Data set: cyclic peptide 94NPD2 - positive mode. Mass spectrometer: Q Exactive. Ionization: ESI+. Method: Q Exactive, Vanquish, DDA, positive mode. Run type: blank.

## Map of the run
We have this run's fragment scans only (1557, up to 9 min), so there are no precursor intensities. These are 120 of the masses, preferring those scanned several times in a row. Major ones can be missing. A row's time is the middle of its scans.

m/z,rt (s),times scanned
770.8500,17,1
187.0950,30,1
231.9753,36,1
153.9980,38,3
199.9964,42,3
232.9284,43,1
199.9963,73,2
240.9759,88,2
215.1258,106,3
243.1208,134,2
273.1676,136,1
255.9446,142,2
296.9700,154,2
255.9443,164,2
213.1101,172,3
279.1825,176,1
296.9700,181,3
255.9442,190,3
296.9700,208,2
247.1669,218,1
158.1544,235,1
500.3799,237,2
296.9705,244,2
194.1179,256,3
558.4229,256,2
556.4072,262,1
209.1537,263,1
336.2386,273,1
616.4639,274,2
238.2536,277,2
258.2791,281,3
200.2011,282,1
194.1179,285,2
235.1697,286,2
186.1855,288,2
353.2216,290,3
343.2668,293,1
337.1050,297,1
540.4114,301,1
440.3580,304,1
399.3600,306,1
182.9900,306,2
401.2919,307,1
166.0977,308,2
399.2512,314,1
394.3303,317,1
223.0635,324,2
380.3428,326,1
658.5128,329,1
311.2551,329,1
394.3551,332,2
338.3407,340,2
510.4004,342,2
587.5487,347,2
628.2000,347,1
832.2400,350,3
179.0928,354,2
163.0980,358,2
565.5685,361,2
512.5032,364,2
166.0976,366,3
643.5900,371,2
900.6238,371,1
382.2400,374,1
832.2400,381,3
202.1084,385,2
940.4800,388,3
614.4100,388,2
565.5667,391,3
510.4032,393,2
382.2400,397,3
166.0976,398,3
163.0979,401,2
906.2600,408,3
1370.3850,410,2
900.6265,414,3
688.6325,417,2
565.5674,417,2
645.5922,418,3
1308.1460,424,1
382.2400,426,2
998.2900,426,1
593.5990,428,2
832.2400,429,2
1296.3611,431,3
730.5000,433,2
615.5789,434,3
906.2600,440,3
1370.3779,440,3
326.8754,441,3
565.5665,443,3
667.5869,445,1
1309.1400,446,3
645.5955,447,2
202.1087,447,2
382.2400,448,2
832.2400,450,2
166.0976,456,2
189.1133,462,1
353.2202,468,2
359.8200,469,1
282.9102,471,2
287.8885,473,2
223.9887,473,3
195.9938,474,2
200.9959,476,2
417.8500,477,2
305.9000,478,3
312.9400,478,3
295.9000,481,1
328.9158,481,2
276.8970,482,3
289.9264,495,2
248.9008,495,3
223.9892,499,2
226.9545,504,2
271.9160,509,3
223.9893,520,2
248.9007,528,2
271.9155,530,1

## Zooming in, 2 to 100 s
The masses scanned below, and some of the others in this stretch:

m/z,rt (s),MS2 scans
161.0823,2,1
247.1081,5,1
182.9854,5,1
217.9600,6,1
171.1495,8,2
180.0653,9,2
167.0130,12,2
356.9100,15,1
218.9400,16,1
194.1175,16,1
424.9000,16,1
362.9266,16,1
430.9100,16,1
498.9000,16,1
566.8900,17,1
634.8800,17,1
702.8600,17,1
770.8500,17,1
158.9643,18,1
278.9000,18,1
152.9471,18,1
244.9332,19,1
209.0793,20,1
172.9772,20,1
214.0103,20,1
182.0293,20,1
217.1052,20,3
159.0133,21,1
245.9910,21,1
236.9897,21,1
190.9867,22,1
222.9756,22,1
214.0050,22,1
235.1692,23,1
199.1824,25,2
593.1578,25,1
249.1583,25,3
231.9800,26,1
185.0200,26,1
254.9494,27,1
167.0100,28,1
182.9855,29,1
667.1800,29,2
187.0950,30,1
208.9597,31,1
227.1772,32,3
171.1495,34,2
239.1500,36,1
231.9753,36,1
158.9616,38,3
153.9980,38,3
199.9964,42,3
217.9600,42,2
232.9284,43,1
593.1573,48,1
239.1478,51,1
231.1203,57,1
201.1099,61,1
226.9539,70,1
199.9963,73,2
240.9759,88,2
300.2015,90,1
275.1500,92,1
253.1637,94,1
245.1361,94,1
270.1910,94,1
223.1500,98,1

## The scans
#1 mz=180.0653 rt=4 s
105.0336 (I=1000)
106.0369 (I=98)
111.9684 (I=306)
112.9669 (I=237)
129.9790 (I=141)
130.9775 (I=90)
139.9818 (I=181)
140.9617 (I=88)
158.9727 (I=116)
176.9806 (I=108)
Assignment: Composition C9H10NO3+; not identified further. Much of the strong signal is not assigned to this ion.

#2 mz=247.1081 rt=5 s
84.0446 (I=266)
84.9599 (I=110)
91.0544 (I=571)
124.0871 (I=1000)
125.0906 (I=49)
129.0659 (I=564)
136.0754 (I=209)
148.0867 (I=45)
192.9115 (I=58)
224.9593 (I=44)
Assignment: [M+H]+ of C13H14N2O3, probably Antineoplaston A10, O=C1CCC(NC(=O)Cc2ccccc2)C(=O)N1. Likely class: Carboxylic acids and derivatives.
Peak assignments:
- 136.0754: C8H10NO+
- 129.0659: C5H9N2O2+
- 91.0544: C7H7+ benzyl/tropylium
- 84.0446: C4H6NO+
Structure candidates, most likely first:
- Antineoplaston A10, O=C1CCC(NC(=O)Cc2ccccc2)C(=O)N1 as [M+H]+, p=0.77
- Phenylacetylglutamine, NC(=O)CCC(NC(=O)Cc1ccccc1)C(=O)O as [M+H-H2O]+, p=0.14
- none of these, p=0.09

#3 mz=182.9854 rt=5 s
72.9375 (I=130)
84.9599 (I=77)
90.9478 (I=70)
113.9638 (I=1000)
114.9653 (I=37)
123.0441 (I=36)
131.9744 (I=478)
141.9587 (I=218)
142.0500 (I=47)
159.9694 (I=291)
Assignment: Reads as inorganic or metal-containing ion.

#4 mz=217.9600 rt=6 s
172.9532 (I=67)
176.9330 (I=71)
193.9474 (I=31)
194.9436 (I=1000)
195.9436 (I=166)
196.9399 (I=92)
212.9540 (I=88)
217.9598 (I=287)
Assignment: Reads as inorganic or metal-containing ion.

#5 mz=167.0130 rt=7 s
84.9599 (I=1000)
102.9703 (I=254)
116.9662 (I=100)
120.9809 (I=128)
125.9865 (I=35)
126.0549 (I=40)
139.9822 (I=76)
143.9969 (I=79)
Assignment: Reads as inorganic or metal-containing ion.

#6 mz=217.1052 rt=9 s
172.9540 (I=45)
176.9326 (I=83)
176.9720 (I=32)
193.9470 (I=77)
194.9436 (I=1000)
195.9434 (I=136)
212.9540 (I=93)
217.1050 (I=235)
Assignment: Reads as inorganic or metal-containing ion.

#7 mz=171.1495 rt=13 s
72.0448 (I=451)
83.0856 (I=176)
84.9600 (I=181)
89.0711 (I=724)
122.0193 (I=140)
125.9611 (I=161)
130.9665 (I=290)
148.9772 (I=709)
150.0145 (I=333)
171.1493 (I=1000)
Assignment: Tentatively 3-Cyclohexyl-1,1-dimethylurea, CN(C)C(=O)NC1CCCCC1 or a related isomer (C9H18N2O, [M+H]+).

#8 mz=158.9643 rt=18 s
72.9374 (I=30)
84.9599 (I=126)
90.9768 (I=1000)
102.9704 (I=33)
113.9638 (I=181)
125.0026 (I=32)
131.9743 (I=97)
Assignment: Reads as salt cluster ion.

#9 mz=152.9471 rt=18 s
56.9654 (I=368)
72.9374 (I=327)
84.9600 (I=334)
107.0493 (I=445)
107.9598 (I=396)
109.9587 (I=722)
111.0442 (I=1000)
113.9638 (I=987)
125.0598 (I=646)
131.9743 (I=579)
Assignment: No confident formula. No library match.

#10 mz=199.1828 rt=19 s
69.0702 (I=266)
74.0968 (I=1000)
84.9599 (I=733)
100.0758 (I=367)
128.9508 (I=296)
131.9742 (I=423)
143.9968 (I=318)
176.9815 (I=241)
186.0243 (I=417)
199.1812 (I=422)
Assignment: Best ion formula, uncertain: C11H23N2O+. This scan alone may not settle the call. Much of the strong signal is not assigned to this ion.

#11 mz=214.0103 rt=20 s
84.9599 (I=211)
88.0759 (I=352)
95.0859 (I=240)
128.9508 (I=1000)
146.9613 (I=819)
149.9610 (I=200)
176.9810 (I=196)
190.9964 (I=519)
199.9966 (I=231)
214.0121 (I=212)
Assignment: Reads as inorganic or metal-containing ion.

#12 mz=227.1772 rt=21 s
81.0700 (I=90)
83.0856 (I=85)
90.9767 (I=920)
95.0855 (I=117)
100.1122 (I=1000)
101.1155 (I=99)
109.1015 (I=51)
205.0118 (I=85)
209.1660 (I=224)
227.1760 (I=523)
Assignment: Ion C12H23N2O2+, likely [M+H]+ of C12H22N2O2; structure open. This scan alone may not settle the call.
Peak assignments:
- 227.1760: C12H23N2O2+ precursor
- 209.1660: C12H21N2O+
- 109.1015: C8H13+
- 100.1122: C6H14N+
- 95.0855: C7H11+
- 83.0856: C6H11+
- 81.0700: C6H9+

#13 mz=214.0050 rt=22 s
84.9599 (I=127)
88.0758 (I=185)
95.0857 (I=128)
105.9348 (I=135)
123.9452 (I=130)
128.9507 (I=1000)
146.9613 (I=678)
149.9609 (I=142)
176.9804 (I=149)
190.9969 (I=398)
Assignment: Reads as iron adduct ion (FeC6H10N2O3+). This scan alone may not settle the call.

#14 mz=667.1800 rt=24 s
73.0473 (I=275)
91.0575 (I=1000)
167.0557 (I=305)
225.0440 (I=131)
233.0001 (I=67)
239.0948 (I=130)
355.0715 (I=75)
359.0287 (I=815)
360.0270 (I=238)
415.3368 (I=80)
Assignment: Reads as siloxane background ion.

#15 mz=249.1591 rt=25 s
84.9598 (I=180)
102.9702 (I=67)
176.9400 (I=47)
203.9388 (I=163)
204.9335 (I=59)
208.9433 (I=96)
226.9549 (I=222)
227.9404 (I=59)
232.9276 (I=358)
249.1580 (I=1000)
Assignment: Reads as inorganic or metal-containing ion.

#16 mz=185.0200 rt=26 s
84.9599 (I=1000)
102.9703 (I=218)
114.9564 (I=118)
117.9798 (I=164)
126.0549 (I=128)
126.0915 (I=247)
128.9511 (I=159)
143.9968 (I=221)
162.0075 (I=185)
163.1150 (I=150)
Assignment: Best ion formula, uncertain: C9H6NaO3+. Another ion of the same compound would help confirm this. Much of the strong signal is not assigned to this ion.

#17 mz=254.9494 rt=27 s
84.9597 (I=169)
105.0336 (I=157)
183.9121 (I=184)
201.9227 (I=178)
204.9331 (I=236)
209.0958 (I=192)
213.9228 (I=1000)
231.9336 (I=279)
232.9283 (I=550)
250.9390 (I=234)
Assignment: Reads as inorganic or metal-containing ion.

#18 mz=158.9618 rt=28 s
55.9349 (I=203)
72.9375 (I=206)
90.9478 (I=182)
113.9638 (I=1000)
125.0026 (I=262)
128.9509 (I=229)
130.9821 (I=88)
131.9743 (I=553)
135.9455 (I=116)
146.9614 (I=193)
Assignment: Reads as salt cluster ion.

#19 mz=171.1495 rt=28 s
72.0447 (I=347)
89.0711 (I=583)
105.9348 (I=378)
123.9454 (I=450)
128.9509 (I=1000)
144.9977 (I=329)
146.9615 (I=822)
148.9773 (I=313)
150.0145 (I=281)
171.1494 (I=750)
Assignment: Best ion formula, uncertain: C9H19N2O+. Much of the strong signal is not assigned to this ion.

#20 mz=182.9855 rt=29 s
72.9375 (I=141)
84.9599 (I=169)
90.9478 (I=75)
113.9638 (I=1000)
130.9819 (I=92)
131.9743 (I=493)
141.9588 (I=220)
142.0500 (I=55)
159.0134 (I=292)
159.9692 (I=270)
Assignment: Reads as inorganic or metal-containing ion.

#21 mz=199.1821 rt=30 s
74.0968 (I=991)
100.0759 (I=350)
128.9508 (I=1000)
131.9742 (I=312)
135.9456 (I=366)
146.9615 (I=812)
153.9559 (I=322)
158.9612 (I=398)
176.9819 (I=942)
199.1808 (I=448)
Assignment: Ion C11H23N2O+, likely [M+H]+ of C11H22N2O; structure open. Much of the strong signal is not assigned to this ion.

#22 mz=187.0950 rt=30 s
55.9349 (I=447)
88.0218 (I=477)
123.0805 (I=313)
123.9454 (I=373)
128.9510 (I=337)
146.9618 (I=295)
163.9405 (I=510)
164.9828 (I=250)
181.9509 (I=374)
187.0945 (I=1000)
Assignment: Reads as inorganic or metal-containing ion. This scan alone may not settle the call.

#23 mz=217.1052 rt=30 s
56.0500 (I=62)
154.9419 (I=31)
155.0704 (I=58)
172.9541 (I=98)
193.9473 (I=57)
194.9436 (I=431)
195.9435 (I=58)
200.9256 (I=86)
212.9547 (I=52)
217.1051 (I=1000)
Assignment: Reads as inorganic or metal-containing ion.

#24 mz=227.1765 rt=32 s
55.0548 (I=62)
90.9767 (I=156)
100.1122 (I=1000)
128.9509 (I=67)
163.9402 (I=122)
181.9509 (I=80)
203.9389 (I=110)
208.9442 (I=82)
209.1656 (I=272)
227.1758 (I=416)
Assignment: Best ion formula, uncertain: C12H23N2O2+.
Peak assignments:
- 227.1758: C12H23N2O2+ precursor
- 209.1656: C12H21N2O+
- 100.1122: C6H14N+
- 55.0548: C4H7+
Structure candidates for C12H22N2O2 [M+H]+, most likely first:
- 1,8-diazacyclotetradecane-2,7-dione, O=C1CCCCC(=O)NCCCCCCN1, p=0.23
- none of these, p=0.77

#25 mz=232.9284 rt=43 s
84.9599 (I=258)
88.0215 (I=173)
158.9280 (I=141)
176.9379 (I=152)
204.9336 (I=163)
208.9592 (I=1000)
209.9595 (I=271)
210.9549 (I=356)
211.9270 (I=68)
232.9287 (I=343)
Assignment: Reads as inorganic or metal-containing ion.

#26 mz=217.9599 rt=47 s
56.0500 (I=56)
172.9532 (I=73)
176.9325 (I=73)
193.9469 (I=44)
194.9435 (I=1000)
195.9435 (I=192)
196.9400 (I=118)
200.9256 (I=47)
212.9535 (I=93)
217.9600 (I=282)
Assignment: Reads as inorganic or metal-containing ion.

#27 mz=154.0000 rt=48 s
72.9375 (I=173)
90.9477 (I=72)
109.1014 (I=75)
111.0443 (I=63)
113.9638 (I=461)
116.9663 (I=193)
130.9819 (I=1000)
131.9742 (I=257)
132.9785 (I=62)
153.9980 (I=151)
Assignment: Reads as inorganic or metal-containing ion.

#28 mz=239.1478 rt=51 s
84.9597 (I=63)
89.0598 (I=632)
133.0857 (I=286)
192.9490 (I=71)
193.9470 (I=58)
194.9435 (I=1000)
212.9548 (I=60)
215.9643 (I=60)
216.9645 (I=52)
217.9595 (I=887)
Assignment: Composition C10H23O6+; not identified further. Much of the strong signal is not assigned to this ion.

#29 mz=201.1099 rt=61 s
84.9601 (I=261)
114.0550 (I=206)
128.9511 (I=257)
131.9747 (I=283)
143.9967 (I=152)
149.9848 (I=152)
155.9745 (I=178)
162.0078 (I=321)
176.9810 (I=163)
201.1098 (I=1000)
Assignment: No confident formula. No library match.

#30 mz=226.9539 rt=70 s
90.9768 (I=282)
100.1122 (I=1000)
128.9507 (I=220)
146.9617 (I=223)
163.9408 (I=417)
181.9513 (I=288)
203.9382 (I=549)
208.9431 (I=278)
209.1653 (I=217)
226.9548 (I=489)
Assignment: Reads as salt cluster ion.

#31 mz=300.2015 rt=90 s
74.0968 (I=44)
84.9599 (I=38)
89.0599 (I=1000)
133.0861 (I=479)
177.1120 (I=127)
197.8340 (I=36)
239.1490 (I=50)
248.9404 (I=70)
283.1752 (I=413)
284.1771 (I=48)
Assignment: [M+NH4]+ of C12H26O7; best candidate, uncertain: Hexaethylene glycol, OCCOCCOCCOCCOCCOCCO. Likely class: Organooxygen compounds.
Peak assignments:
- 283.1752: C12H27O7+
- 239.1490: C10H23O6+
- 133.0861: C6H13O3+
- 89.0599: C4H9O2+
Structure candidates for C12H26O7 [M+NH4]+, most likely first:
- Hexaethylene glycol, OCCOCCOCCOCCOCCOCCO, p=0.56
- none of these, p=0.44

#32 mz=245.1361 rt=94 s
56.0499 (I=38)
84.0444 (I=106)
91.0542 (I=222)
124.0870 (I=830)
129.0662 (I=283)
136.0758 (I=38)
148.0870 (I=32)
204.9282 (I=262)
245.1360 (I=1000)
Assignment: Ion C10H22NaO5+, likely [M+Na]+ of C10H22O5; structure open. Another ion of the same compound would help confirm this.
Peak assignments:
- 245.1360: C10H22NaO5+ precursor
- 91.0542: C7H7+

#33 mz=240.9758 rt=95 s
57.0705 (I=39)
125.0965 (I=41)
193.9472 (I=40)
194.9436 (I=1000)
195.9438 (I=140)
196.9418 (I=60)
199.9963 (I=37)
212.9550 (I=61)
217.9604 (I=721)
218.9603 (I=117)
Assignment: Reads as inorganic or metal-containing ion.

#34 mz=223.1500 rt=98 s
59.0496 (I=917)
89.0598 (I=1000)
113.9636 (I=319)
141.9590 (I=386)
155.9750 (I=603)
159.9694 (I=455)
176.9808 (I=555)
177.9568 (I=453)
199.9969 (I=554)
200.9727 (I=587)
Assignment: Low-mass fragments fit 59.0496 C3H7O+. No confident formula. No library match.

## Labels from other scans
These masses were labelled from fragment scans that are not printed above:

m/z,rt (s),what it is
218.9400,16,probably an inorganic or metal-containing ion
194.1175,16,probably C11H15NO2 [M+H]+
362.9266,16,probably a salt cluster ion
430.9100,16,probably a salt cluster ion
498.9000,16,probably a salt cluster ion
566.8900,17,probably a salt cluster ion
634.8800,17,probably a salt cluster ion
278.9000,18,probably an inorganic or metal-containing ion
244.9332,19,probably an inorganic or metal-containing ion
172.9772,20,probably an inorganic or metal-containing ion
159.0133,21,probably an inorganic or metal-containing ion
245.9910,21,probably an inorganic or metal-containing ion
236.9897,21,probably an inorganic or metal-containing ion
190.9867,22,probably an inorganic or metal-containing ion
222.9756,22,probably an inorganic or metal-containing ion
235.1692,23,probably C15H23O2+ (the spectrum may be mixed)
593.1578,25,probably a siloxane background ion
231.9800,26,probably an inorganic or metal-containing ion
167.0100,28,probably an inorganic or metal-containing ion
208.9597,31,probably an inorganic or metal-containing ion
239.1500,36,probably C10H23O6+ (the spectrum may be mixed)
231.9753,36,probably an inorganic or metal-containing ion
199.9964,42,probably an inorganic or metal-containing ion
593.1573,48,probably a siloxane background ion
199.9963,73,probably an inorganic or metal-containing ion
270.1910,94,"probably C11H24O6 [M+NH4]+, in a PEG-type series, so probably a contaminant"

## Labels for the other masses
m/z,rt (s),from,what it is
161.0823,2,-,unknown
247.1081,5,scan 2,"likely Antineoplaston A10, C13H14N2O3 [M+H]+"
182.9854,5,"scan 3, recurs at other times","probably an inorganic or metal-containing ion (perhaps background, or a peak's tail)"
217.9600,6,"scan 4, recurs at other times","probably an inorganic or metal-containing ion (perhaps background, or a peak's tail)"
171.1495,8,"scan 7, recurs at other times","tentatively 3-Cyclohexyl-1,1-dimethylurea or an isomer, C9H18N2O [M+H]+ (perhaps background, or a peak's tail)"
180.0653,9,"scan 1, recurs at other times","probably C9H10NO3+ (the spectrum may be mixed) (perhaps background, or a peak's tail)"
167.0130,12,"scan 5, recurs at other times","probably an inorganic or metal-containing ion (perhaps background, or a peak's tail)"
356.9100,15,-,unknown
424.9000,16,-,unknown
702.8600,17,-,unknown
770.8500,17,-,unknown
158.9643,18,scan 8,probably a salt cluster ion
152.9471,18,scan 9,unknown
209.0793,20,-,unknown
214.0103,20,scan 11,probably an inorganic or metal-containing ion
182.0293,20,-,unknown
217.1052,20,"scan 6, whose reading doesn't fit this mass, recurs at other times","unknown (perhaps background, or a peak's tail)"
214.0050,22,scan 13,probably an iron adduct ion
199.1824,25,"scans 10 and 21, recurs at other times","probably C11H22N2O [M+H]+ (the spectrum may be mixed) (perhaps background, or a peak's tail)"
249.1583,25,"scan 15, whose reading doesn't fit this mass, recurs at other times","unknown (perhaps background, or a peak's tail)"
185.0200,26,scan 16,tentatively C9H6NaO3+ (the spectrum may be mixed)
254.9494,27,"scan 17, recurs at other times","probably an inorganic or metal-containing ion (perhaps background, or a peak's tail)"
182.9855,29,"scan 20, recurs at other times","probably an inorganic or metal-containing ion (perhaps background, or a peak's tail)"
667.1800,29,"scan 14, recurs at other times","probably a siloxane background ion (perhaps background, or a peak's tail)"
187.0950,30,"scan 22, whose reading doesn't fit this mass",unknown
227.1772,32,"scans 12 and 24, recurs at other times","probably C12H22N2O2 [M+H]+ (perhaps background, or a peak's tail)"
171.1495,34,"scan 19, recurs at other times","tentatively C9H19N2O+ (the spectrum may be mixed) (perhaps background, or a peak's tail)"
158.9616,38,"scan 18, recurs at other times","probably a salt cluster ion (perhaps background, or a peak's tail)"
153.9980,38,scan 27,probably an inorganic or metal-containing ion
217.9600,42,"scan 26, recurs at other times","probably an inorganic or metal-containing ion (perhaps background, or a peak's tail)"
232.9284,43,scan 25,probably an inorganic or metal-containing ion
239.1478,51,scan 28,probably C10H23O6+ (the spectrum may be mixed)
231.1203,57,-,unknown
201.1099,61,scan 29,unknown
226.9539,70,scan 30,probably a salt cluster ion
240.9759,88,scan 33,probably an inorganic or metal-containing ion
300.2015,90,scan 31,"tentatively Hexaethylene glycol, C12H26O7 [M+NH4]+, usually a lab contaminant"
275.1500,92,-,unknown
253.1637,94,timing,"probably [M+H]+ of the molecule that gives 270.1910 (C11H24O6), in a PEG-type series, so probably a contaminant"
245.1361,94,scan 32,probably C10H22O5 [M+Na]+
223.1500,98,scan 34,unknown

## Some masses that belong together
- At 94 s, 2 masses probably come from one molecule, C11H24O6, in a PEG-type series, so probably a contaminant: 270.1910 [M+NH4]+ and 253.1637 [M+H]+.